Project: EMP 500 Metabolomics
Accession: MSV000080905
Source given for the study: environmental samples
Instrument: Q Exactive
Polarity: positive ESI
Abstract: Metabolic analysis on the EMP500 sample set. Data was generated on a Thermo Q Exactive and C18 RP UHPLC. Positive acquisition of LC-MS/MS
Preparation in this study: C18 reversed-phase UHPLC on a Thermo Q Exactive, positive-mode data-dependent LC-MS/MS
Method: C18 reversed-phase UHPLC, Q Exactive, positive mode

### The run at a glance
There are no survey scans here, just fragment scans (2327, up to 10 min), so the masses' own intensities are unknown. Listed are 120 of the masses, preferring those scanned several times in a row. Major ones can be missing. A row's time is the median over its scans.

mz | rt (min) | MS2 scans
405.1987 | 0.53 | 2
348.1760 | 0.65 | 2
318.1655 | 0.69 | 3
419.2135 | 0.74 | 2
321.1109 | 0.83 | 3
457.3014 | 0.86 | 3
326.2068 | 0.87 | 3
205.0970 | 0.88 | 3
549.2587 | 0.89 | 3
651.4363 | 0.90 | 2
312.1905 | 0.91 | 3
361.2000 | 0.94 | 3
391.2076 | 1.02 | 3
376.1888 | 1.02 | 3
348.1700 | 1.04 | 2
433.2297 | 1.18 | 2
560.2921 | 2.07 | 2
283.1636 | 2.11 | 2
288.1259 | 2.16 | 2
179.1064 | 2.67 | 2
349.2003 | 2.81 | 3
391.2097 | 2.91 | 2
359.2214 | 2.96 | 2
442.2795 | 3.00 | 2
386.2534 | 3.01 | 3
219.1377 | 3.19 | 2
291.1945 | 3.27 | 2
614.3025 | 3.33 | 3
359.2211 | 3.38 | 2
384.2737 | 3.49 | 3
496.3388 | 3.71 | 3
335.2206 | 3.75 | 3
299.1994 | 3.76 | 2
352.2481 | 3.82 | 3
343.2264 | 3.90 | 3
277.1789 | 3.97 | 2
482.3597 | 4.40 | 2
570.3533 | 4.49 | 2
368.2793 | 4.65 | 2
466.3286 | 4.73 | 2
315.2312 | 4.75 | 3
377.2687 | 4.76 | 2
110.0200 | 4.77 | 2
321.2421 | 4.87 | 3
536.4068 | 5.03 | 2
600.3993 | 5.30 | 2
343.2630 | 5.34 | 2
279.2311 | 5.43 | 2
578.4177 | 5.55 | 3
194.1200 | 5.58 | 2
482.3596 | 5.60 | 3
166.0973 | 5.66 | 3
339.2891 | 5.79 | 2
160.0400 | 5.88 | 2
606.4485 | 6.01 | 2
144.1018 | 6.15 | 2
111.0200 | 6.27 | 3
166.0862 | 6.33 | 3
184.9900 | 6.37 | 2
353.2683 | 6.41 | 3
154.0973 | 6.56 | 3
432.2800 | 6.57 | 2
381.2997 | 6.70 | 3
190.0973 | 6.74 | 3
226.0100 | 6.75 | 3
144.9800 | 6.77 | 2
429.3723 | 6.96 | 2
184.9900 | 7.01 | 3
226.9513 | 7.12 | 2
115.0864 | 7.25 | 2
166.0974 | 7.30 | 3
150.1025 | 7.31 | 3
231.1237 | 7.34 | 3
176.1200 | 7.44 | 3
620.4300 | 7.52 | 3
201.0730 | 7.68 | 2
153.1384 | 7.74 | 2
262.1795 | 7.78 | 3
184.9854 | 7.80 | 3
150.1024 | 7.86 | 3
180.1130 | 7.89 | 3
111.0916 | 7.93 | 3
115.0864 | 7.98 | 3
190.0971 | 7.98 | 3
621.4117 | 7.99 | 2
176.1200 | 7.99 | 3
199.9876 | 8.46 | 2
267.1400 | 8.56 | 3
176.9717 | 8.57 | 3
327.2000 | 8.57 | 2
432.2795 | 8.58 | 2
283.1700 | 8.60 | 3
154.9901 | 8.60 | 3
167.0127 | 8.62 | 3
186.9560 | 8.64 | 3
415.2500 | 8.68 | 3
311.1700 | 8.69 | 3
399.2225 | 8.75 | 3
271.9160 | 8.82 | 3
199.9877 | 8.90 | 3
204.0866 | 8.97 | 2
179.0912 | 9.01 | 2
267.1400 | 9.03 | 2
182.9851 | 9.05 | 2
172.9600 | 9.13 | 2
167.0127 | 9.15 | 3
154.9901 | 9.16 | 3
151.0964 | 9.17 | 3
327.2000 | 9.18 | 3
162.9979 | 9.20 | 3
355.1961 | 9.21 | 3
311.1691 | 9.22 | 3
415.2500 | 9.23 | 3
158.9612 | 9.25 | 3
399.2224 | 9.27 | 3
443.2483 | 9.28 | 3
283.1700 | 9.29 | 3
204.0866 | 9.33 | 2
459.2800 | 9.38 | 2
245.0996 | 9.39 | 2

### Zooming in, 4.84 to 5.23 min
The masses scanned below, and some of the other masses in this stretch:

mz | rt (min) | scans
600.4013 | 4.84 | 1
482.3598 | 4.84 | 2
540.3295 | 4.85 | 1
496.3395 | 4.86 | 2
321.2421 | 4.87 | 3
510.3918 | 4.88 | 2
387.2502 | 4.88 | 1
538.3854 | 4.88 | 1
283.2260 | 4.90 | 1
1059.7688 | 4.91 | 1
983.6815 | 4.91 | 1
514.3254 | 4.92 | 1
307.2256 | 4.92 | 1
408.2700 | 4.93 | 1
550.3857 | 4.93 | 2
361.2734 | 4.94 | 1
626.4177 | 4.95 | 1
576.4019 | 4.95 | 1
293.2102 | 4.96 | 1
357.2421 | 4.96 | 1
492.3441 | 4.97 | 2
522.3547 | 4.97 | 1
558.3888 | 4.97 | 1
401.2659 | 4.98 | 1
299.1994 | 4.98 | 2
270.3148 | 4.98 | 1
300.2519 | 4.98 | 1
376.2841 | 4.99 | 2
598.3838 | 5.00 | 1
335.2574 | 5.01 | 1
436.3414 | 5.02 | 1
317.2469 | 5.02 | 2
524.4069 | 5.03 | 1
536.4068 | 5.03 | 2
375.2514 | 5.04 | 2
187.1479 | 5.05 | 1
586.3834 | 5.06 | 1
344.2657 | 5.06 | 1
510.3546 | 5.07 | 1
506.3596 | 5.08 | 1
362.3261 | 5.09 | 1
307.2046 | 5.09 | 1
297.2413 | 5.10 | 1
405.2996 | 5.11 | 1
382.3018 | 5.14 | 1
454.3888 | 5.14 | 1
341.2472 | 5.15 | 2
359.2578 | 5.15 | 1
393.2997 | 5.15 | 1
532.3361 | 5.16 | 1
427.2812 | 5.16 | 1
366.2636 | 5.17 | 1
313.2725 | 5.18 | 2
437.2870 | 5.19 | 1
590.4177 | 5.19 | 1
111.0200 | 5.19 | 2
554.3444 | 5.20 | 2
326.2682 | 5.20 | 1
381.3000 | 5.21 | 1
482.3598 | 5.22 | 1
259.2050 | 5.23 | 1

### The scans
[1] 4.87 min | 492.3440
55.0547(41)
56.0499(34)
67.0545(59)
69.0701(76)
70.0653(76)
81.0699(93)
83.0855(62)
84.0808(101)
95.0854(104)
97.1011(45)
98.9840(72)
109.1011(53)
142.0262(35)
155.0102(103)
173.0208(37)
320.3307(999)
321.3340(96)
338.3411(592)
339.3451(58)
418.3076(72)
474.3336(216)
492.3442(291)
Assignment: Composition C25H51NO6P+; not identified further. Class: Glycerophospholipids.
Peaks: 492.3442 C25H51NO6P+ (precursor); 474.3336 C25H49NO5P+ (H2O lost); 418.3076 C22H45NO4P+ (C3H6O2 lost); 338.3411 C22H44NO+; 320.3307 C22H42N+; 155.0102 C3H8O5P+; 109.1011 C8H13+; 98.9840 H4O4P+; 97.1011 C7H13+; 95.0854 C7H11+; 84.0808 C5H10N+; 83.0855 C6H11+; 81.0699 C6H9+; 70.0653 C4H8N+; 69.0701 C5H9+; 67.0545 C5H7+; 55.0547 C4H7+

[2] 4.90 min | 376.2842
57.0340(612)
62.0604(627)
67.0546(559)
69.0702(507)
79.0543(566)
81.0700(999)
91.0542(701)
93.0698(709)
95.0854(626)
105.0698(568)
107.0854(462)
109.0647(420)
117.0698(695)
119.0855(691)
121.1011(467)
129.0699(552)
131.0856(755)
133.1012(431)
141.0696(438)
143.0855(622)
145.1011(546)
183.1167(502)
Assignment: Composition C23H38NO3+; not identified further.
Peaks: 183.1167 C14H15+; 145.1011 C11H13+; 143.0855 C11H11+; 141.0696 C11H9+; 133.1012 C10H13+; 131.0856 C10H11+; 129.0699 C10H9+; 121.1011 C9H13+; 119.0855 C9H11+; 117.0698 C9H9+; 109.0647 C7H9O+; 107.0854 C8H11+; 105.0698 C8H9+; 95.0854 C7H11+; 93.0698 C7H9+; 91.0542 C7H7+; 81.0700 C6H9+; 79.0543 C6H7+; 69.0702 C5H9+; 67.0546 C5H7+; 57.0340 C3H5O+

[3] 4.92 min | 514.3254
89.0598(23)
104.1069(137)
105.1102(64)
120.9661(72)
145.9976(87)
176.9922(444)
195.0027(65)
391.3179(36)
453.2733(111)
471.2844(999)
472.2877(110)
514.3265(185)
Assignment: Probably LPE O-20:2, C25H50NO6P, as [M+Na]+.
Peaks: 514.3265 C25H50NNaO6P+ (precursor); 471.2844 C23H45NaO6P+ (C2H5N lost); 453.2733 C23H43NaO5P+ (C2H7NO lost); 195.0027 C3H9NaO6P+; 176.9922 C3H7NaO5P+; 145.9976 C2H6NNaO3P+; 104.1069 C5H14NO+

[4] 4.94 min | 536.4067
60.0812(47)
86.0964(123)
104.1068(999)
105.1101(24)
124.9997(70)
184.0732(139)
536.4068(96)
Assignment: Probably LPC O-20:1, C28H58NO6P, as [M+H]+.
Peaks: 536.4068 C28H59NO6P+ (precursor); 184.0732 C5H15NO4P+; 124.9997 C2H6O4P+; 104.1068 C5H14NO+; 86.0964 C5H12N+; 60.0812 C3H10N+

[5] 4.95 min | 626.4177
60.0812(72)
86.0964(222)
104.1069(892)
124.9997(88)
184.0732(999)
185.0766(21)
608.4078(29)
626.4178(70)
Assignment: Probably LPC 26:5, C34H60NO7P, as [M+H]+.
Peaks: 626.4178 C34H61NO7P+ (precursor); 184.0732 C5H15NO4P+; 124.9997 C2H6O4P+; 104.1069 C5H14NO+; 86.0964 C5H12N+; 60.0812 C3H10N+

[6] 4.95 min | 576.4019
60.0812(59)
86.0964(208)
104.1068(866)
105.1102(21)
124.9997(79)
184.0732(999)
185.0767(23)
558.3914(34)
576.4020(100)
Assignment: Lipid: LPC 22:2 (C30H58NO7P, [M+H]+).
Peaks: 576.4020 C30H59NO7P+ (precursor); 184.0732 C5H15NO4P+; 124.9997 C2H6O4P+; 104.1068 C5H14NO+; 86.0964 C5H12N+; 60.0812 C3H10N+

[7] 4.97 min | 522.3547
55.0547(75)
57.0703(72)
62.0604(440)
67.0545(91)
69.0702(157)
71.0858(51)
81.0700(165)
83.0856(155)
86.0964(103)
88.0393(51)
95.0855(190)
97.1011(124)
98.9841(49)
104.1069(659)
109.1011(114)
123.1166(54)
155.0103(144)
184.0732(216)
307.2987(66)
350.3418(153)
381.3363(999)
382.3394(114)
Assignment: Composition C26H53NO7P+; not identified further. Class: Glycerophospholipids.
Peaks: 381.3363 C24H45O3+; 350.3418 C23H44NO+; 307.2987 C21H39O+; 184.0732 C5H15NO4P+; 155.0103 C3H8O5P+; 123.1166 C9H15+; 109.1011 C8H13+; 104.1069 C5H14NO+; 98.9841 H4O4P+; 97.1011 C7H13+; 95.0855 C7H11+; 88.0393 C3H6NO2+; 86.0964 C5H12N+; 83.0856 C6H11+; 81.0700 C6H9+; 71.0858 C5H11+; 69.0702 C5H9+; 67.0545 C5H7+; 62.0604 C2H8NO+; 57.0703 C4H9+; 55.0547 C4H7+

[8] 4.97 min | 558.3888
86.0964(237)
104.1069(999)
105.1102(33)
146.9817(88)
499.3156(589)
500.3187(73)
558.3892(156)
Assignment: Appears at about the same time as scan 4, and the two masses fit one molecule, C28H58NO6P, as [M+H]+ there and [M+Na]+ here. The ion is then C28H58NNaO6P+.
Peaks: 558.3892 C28H58NNaO6P+ (precursor); 499.3156 C25H49NaO6P+ (C3H9N lost); 146.9817 C2H5NaO4P+; 104.1069 C5H14NO+; 86.0964 C5H12N+

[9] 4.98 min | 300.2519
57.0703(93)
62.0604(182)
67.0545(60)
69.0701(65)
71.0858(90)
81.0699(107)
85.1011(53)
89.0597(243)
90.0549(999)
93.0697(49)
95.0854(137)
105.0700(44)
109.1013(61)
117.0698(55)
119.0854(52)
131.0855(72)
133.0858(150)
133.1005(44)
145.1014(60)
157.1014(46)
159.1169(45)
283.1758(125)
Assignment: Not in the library, but it fragments like Ala-C16:0 (CCCCCCCCCCCCCCCC(=O)NC(C)C(=O)O) offset by -28.0313 = -C2H4. Ion C17H34NO3+, neutral C17H33NO3. Suggests C2H4 fewer (chain two carbons shorter). The formula is firmer than the structure.
Peaks: 159.1169 C12H15+; 157.1014 C12H13+; 145.1014 C11H13+; 133.1005 C10H13+; 131.0855 C10H11+; 119.0854 C9H11+; 117.0698 C9H9+; 109.1013 C8H13+; 105.0700 C8H9+; 95.0854 C7H11+; 93.0697 C7H9+; 90.0549 C3H8NO2+; 85.1011 C6H13+; 81.0699 C6H9+; 71.0858 C5H11+; 69.0701 C5H9+; 67.0545 C5H7+; 62.0604 C2H8NO+; 57.0703 C4H9+

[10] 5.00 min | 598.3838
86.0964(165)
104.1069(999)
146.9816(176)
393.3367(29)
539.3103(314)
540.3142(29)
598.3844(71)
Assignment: Comes out with scan 6, and together they fit one molecule, C30H58NO7P, as [M+H]+ there and [M+Na]+ here. Probably PC O-22:2, C30H58NO7P, as [M+Na]+.
Peaks: 598.3844 C30H58NNaO7P+ (precursor); 539.3103 C27H49NaO7P+ (C3H9N lost); 146.9816 C2H5NaO4P+; 104.1069 C5H14NO+; 86.0964 C5H12N+

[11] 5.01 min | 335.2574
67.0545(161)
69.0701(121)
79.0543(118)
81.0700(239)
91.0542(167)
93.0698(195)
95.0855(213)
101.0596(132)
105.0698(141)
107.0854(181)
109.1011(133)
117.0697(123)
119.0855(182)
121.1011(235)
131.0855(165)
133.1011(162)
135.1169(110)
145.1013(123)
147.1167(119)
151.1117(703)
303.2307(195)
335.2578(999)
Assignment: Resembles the [M+H-H2O]+ spectrum of FA 18:3;O (m/z 277.2162); the precursor differs by +C3H6O. Ion formula C21H35O3+. The formula is firmer than the structure.
Peaks: 335.2578 C21H35O3+ (precursor); 151.1117 C10H15O+; 147.1167 C11H15+; 145.1013 C11H13+; 135.1169 C10H15+; 133.1011 C10H13+; 131.0855 C10H11+; 121.1011 C9H13+; 119.0855 C9H11+; 117.0697 C9H9+; 109.1011 C8H13+; 107.0854 C8H11+; 105.0698 C8H9+; 95.0855 C7H11+; 93.0698 C7H9+; 91.0542 C7H7+; 81.0700 C6H9+; 79.0543 C6H7+; 69.0701 C5H9+; 67.0545 C5H7+

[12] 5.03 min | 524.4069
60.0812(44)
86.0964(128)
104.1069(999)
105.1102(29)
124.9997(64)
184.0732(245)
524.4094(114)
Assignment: Composition C27H59NO6P+; not identified further. Class: Glycerophospholipids.
Peaks: 524.4094 C27H59NO6P+ (precursor); 184.0732 C5H15NO4P+; 124.9997 C2H6O4P+; 104.1069 C5H14NO+; 86.0964 C5H12N+; 60.0812 C3H10N+

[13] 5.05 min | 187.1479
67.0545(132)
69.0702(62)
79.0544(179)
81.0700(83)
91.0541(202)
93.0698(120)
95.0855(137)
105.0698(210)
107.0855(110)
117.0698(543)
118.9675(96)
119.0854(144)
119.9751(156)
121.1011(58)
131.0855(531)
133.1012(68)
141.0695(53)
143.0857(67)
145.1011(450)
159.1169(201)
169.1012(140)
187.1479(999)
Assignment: Composition C14H19+; not identified further.
Peaks: 187.1479 C14H19+ (precursor); 159.1169 C12H15+ (C2H4 lost); 145.1011 C11H13+ (C3H6 lost); 143.0857 C11H11+ (C3H8 lost); 133.1012 C10H13+ (C4H6 lost); 131.0855 C10H11+ (C4H8 lost); 121.1011 C9H13+ (C5H6 lost); 119.0854 C9H11+ (C5H8 lost); 117.0698 C9H9+ (C5H10 lost); 107.0855 C8H11+ (C6H8 lost); 105.0698 C8H9+ (C6H10 lost); 95.0855 C7H11+ (C7H8 lost); 93.0698 C7H9+ (C7H10 lost); 91.0541 C7H7+ (C7H12 lost); 81.0700 C6H9+; 79.0544 C6H7+; 69.0702 C5H9+; 67.0545 C5H7+

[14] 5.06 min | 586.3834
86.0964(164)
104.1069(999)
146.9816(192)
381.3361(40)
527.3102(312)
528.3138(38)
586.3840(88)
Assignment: C29H58NNaO7P+; most likely C29H58NO7P as [M+Na]+. No structure assigned. Class: Glycerophospholipids.
Peaks: 586.3840 C29H58NNaO7P+ (precursor); 527.3102 C26H49NaO7P+ (C3H9N lost); 381.3361 C24H45O3+; 146.9816 C2H5NaO4P+; 104.1069 C5H14NO+; 86.0964 C5H12N+

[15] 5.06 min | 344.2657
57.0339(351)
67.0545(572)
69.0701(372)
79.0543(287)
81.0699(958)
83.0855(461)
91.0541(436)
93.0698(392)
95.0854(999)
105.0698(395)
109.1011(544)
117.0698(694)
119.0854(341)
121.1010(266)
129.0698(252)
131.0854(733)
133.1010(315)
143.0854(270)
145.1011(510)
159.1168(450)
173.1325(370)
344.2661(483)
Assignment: Fragments with one fitting formula: 143.0854 C11H11+, 133.1010 C10H13+, 131.0854 C10H11+, 129.0698 C10H9+, 121.1010 C9H13+, 119.0854 C9H11+, 117.0698 C9H9+, 109.1011 C8H13+, 105.0698 C8H9+, 95.0854 C7H11+, 93.0698 C7H9+, 91.0541 C7H7+, 83.0855 C6H11+, 81.0699 C6H9+, 79.0543 C6H7+, 69.0701 C5H9+, 67.0545 C5H7+, 57.0339 C3H5O+.

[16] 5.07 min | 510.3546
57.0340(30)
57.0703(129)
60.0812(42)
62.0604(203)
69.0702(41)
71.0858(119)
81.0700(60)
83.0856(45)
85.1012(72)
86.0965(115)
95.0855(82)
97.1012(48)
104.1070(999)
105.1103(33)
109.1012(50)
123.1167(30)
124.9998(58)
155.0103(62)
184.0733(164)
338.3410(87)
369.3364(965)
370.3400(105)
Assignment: Composition C25H53NO7P+; not identified further. Class: Glycerophospholipids.
Peaks: 369.3364 C23H45O3+; 338.3410 C22H44NO+; 184.0733 C5H15NO4P+; 155.0103 C3H8O5P+; 124.9998 C2H6O4P+; 109.1012 C8H13+; 104.1070 C5H14NO+; 97.1012 C7H13+; 95.0855 C7H11+; 86.0965 C5H12N+; 85.1012 C6H13+; 83.0856 C6H11+; 81.0700 C6H9+; 71.0858 C5H11+; 69.0702 C5H9+; 62.0604 C2H8NO+; 60.0812 C3H10N+; 57.0703 C4H9+

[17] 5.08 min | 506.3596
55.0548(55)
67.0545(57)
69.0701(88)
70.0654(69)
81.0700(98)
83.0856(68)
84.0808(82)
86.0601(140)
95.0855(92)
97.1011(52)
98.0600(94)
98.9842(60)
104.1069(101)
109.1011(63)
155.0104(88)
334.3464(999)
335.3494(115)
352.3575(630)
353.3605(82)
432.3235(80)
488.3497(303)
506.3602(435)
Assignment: A weak lead: LPE O-21:2, C26H52NO6P, [M+H]+.
Peaks: 506.3602 C26H53NO6P+ (precursor); 488.3497 C26H51NO5P+ (H2O lost); 432.3235 C23H47NO4P+ (C3H6O2 lost); 352.3575 C23H46NO+; 334.3464 C23H44N+; 155.0104 C3H8O5P+; 109.1011 C8H13+; 104.1069 C5H14NO+; 98.9842 H4O4P+; 98.0600 C5H8NO+; 97.1011 C7H13+; 95.0855 C7H11+; 86.0601 C4H8NO+; 84.0808 C5H10N+; 83.0856 C6H11+; 81.0700 C6H9+; 70.0654 C4H8N+; 69.0701 C5H9+; 67.0545 C5H7+; 55.0548 C4H7+

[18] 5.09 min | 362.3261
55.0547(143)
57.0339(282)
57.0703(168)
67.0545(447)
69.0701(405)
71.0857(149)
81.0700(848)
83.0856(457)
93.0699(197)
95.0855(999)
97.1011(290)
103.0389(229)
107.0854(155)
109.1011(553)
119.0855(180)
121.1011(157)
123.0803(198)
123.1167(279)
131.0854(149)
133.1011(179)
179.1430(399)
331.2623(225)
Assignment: C20H44NO4+; most likely C20H40O4 as [M+NH4]+. No structure assigned.
Peaks: 179.1430 C12H19O+; 133.1011 C10H13+; 131.0854 C10H11+; 123.1167 C9H15+; 123.0803 C8H11O+; 121.1011 C9H13+; 119.0855 C9H11+; 109.1011 C8H13+; 107.0854 C8H11+; 103.0389 C4H7O3+; 97.1011 C7H13+; 95.0855 C7H11+; 93.0699 C7H9+; 83.0856 C6H11+; 81.0700 C6H9+; 71.0857 C5H11+; 69.0701 C5H9+; 67.0545 C5H7+; 57.0703 C4H9+; 57.0339 C3H5O+; 55.0547 C4H7+

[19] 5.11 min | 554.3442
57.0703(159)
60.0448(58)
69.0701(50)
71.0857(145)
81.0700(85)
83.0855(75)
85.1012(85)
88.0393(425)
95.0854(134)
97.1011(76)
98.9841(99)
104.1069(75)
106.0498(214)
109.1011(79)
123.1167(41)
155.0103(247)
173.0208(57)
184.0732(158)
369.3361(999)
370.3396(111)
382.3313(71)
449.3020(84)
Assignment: [M+H]+ of LPS 20:0, C26H52NO9P.
Peaks: 449.3020 C23H46O6P+; 382.3313 C23H44NO3+; 369.3361 C23H45O3+; 184.0732 C5H15NO4P+; 173.0208 C3H10O6P+; 155.0103 C3H8O5P+; 123.1167 C9H15+; 109.1011 C8H13+; 106.0498 C3H8NO3+; 104.1069 C5H14NO+; 98.9841 H4O4P+; 97.1011 C7H13+; 95.0854 C7H11+; 88.0393 C3H6NO2+; 85.1012 C6H13+; 83.0855 C6H11+; 81.0700 C6H9+; 71.0857 C5H11+; 69.0701 C5H9+; 60.0448 C2H6NO+; 57.0703 C4H9+

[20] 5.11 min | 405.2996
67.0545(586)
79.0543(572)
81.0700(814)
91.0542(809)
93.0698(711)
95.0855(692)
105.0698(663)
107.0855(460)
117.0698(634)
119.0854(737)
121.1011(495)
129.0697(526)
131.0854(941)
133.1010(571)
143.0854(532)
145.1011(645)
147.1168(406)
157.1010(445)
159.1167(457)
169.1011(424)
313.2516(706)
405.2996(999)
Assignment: A weak lead: MG 22:5, C25H40O4, [M+H]+.
Peaks: 405.2996 C25H41O4+ (precursor); 313.2516 C22H33O+ (C3H8O3 lost); 169.1011 C13H13+; 159.1167 C12H15+; 157.1010 C12H13+; 147.1168 C11H15+; 145.1011 C11H13+; 143.0854 C11H11+; 133.1010 C10H13+; 131.0854 C10H11+; 129.0697 C10H9+; 121.1011 C9H13+; 119.0854 C9H11+; 117.0698 C9H9+; 107.0855 C8H11+; 105.0698 C8H9+; 95.0855 C7H11+; 93.0698 C7H9+; 91.0542 C7H7+; 81.0700 C6H9+; 79.0543 C6H7+; 67.0545 C5H7+

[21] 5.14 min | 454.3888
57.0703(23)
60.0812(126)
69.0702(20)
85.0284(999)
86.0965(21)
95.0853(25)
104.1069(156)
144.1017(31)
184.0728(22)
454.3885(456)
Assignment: Lipid: CAR 20:1 (C27H51NO4, [M+H]+). The chain is known only by its carbons and double bonds.
Peaks: 454.3885 C27H52NO4+ (precursor); 104.1069 C5H14NO+; 85.0284 C4H5O2+; 60.0812 C3H10N+

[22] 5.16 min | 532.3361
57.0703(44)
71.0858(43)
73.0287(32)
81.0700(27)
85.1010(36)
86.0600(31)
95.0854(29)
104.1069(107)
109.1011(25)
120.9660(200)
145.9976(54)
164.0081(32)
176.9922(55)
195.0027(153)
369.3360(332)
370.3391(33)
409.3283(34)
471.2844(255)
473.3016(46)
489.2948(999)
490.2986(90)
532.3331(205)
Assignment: A weak lead: LPE 20:0, C25H52NO7P, [M+Na]+.
Peaks: 532.3331 C25H52NNaO7P+ (precursor); 489.2948 C23H47NaO7P+ (C2H5N lost); 471.2844 C23H45NaO6P+ (C2H7NO lost); 369.3360 C23H45O3+; 195.0027 C3H9NaO6P+; 176.9922 C3H7NaO5P+; 145.9976 C2H6NNaO3P+; 104.1069 C5H14NO+; 71.0858 C5H11+; 57.0703 C4H9+

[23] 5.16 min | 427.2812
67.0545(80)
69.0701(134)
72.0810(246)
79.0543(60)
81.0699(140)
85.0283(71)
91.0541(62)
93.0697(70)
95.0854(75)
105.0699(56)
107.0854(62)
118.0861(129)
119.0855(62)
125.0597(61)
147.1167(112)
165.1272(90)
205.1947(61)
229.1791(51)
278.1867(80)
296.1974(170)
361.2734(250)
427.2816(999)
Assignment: Elutes with scan 20, and the two masses fit one molecule, C25H40O4, as [M+H]+ there and [M+Na]+ here. So this ion is probably C25H40NaO4+.
Peaks: 427.2816 C25H40NaO4+ (precursor); 361.2734 C23H37O3+ (C2H3NaO lost); 296.1974 C17H28O4+•; 278.1867 C17H26O3+•; 229.1791 C13H25O3+; 205.1947 C15H25+; 165.1272 C11H17O+; 147.1167 C11H15+; 125.0597 C7H9O2+; 119.0855 C9H11+; 107.0854 C8H11+; 105.0699 C8H9+; 95.0854 C7H11+; 93.0697 C7H9+; 91.0541 C7H7+; 85.0283 C4H5O2+; 81.0699 C6H9+; 79.0543 C6H7+; 69.0701 C5H9+; 67.0545 C5H7+

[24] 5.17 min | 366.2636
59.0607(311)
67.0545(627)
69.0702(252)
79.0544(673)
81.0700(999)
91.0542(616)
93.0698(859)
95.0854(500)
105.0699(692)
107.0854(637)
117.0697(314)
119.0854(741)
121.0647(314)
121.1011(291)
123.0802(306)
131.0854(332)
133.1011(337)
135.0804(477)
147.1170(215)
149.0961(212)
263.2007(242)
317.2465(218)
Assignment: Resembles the [M+NH4]+ spectrum of 14-hydroxy-14-(hydroxymethyl)-5,9-dimethyltetracyclo[11.2.1.0,.0,]hexadecane-5-carboxylic acid (CC1(C(=O)O)CCCC2(C)C3CCC4CC3(CCC12)CC4(O)CO, m/z 354.2639); the precursor differs by +C. Ion C21H36NO4+, neutral C21H32O4. Treat the relationship as a lead only.
Peaks: 149.0961 C10H13O+; 147.1170 C11H15+; 135.0804 C9H11O+; 133.1011 C10H13+; 131.0854 C10H11+; 123.0802 C8H11O+; 121.1011 C9H13+; 121.0647 C8H9O+; 119.0854 C9H11+; 117.0697 C9H9+; 107.0854 C8H11+; 105.0699 C8H9+; 95.0854 C7H11+; 93.0698 C7H9+; 91.0542 C7H7+; 81.0700 C6H9+; 79.0544 C6H7+; 69.0702 C5H9+; 67.0545 C5H7+

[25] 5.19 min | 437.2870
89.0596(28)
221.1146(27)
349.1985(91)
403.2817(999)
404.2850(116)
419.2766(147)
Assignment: Tentative composition C23H42NaO6+. This ion alone may not settle the call.

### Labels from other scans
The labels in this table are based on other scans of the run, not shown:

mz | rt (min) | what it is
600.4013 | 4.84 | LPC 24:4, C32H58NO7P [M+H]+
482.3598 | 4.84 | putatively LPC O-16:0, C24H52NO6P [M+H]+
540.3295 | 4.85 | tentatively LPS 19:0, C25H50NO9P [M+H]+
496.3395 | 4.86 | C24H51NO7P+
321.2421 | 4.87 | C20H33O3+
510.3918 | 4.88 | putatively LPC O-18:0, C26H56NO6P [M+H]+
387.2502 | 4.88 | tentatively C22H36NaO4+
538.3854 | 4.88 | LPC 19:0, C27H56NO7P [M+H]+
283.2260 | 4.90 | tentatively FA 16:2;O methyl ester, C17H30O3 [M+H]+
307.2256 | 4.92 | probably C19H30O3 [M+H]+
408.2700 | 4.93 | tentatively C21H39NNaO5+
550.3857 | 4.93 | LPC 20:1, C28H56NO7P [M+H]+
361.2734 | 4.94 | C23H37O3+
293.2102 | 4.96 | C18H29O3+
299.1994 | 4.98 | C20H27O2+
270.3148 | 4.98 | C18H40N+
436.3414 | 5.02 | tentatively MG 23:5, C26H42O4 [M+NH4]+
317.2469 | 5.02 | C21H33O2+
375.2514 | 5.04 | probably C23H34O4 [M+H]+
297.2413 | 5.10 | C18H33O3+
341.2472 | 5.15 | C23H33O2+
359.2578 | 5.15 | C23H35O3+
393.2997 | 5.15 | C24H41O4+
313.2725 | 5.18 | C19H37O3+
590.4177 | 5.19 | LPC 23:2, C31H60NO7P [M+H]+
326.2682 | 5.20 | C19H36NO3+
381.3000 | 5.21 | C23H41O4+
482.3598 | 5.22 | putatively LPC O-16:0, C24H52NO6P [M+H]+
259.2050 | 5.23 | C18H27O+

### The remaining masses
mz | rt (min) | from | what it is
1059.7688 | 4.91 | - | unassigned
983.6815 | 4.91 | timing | probably [2M+H]+ of the molecule that gives 514.3254 (likely LPE O-20:2)
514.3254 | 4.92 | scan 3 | likely LPE O-20:2, C25H50NO6P [M+Na]+
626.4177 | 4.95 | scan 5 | likely LPC 26:5, C34H60NO7P [M+H]+
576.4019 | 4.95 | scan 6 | LPC 22:2, C30H58NO7P [M+H]+
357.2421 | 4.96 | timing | probably [M+H-H2O]+ of the molecule that gives 375.2514 (C23H34O4)
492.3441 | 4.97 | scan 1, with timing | probably [M+H]+ of the molecule that gives 514.3254 (likely LPE O-20:2)
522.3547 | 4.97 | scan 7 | C26H53NO7P+
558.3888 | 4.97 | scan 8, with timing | probably [M+Na]+ of the molecule that gives 536.4068 (likely LPC O-20:1)
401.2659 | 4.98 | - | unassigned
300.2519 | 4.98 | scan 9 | C17H34NO3+
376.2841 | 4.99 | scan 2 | C23H38NO3+
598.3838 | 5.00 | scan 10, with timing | probably [M+Na]+ of the molecule that gives 576.4019 (LPC 22:2)
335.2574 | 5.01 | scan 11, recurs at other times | C21H35O3+ (perhaps background, or a peak's tail)
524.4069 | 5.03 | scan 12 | C27H59NO6P+
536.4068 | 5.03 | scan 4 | likely LPC O-20:1, C28H58NO6P [M+H]+
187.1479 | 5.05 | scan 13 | C14H19+
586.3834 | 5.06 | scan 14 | probably C29H58NO7P [M+Na]+
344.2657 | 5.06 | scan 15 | unassigned
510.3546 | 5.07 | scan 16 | C25H53NO7P+
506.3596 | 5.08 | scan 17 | tentatively LPE O-21:2, C26H52NO6P [M+H]+
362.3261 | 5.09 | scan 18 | probably C20H40O4 [M+NH4]+
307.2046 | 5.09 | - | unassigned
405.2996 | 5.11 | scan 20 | tentatively MG 22:5, C25H40O4 [M+H]+
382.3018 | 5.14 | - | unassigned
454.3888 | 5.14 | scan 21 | CAR 20:1, C27H51NO4 [M+H]+
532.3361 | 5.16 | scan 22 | tentatively LPE 20:0, C25H52NO7P [M+Na]+
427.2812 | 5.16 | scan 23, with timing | probably [M+Na]+ of the molecule that gives 405.2996 (tentatively MG 22:5)
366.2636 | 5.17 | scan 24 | probably C21H32O4 [M+NH4]+
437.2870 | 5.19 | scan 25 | tentatively C23H42NaO6+
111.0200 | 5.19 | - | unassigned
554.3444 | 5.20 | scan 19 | LPS 20:0, C26H52NO9P [M+H]+

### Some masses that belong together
- At 4.92 min, 3 masses probably come from one molecule, likely LPE O-20:2 (C25H50NO6P): 514.3254 [M+Na]+, 492.3441 [M+H]+ and 983.6815 [2M+H]+.
- At 4.95 min, 2 masses probably come from one molecule, LPC 22:2 (C30H58NO7P): 576.4019 [M+H]+ and 598.3838 [M+Na]+.
- At 5.03 min, 2 masses probably come from one molecule, likely LPC O-20:1 (C28H58NO6P): 536.4068 [M+H]+ and 558.3888 [M+Na]+.
- At 5.04 min, 2 masses probably come from one molecule, C23H34O4: 375.2514 [M+H]+ and 357.2421 [M+H-H2O]+.
- At 5.11 min, 2 masses probably come from one molecule, tentatively MG 22:5 (C25H40O4): 405.2996 [M+H]+ and 427.2812 [M+Na]+.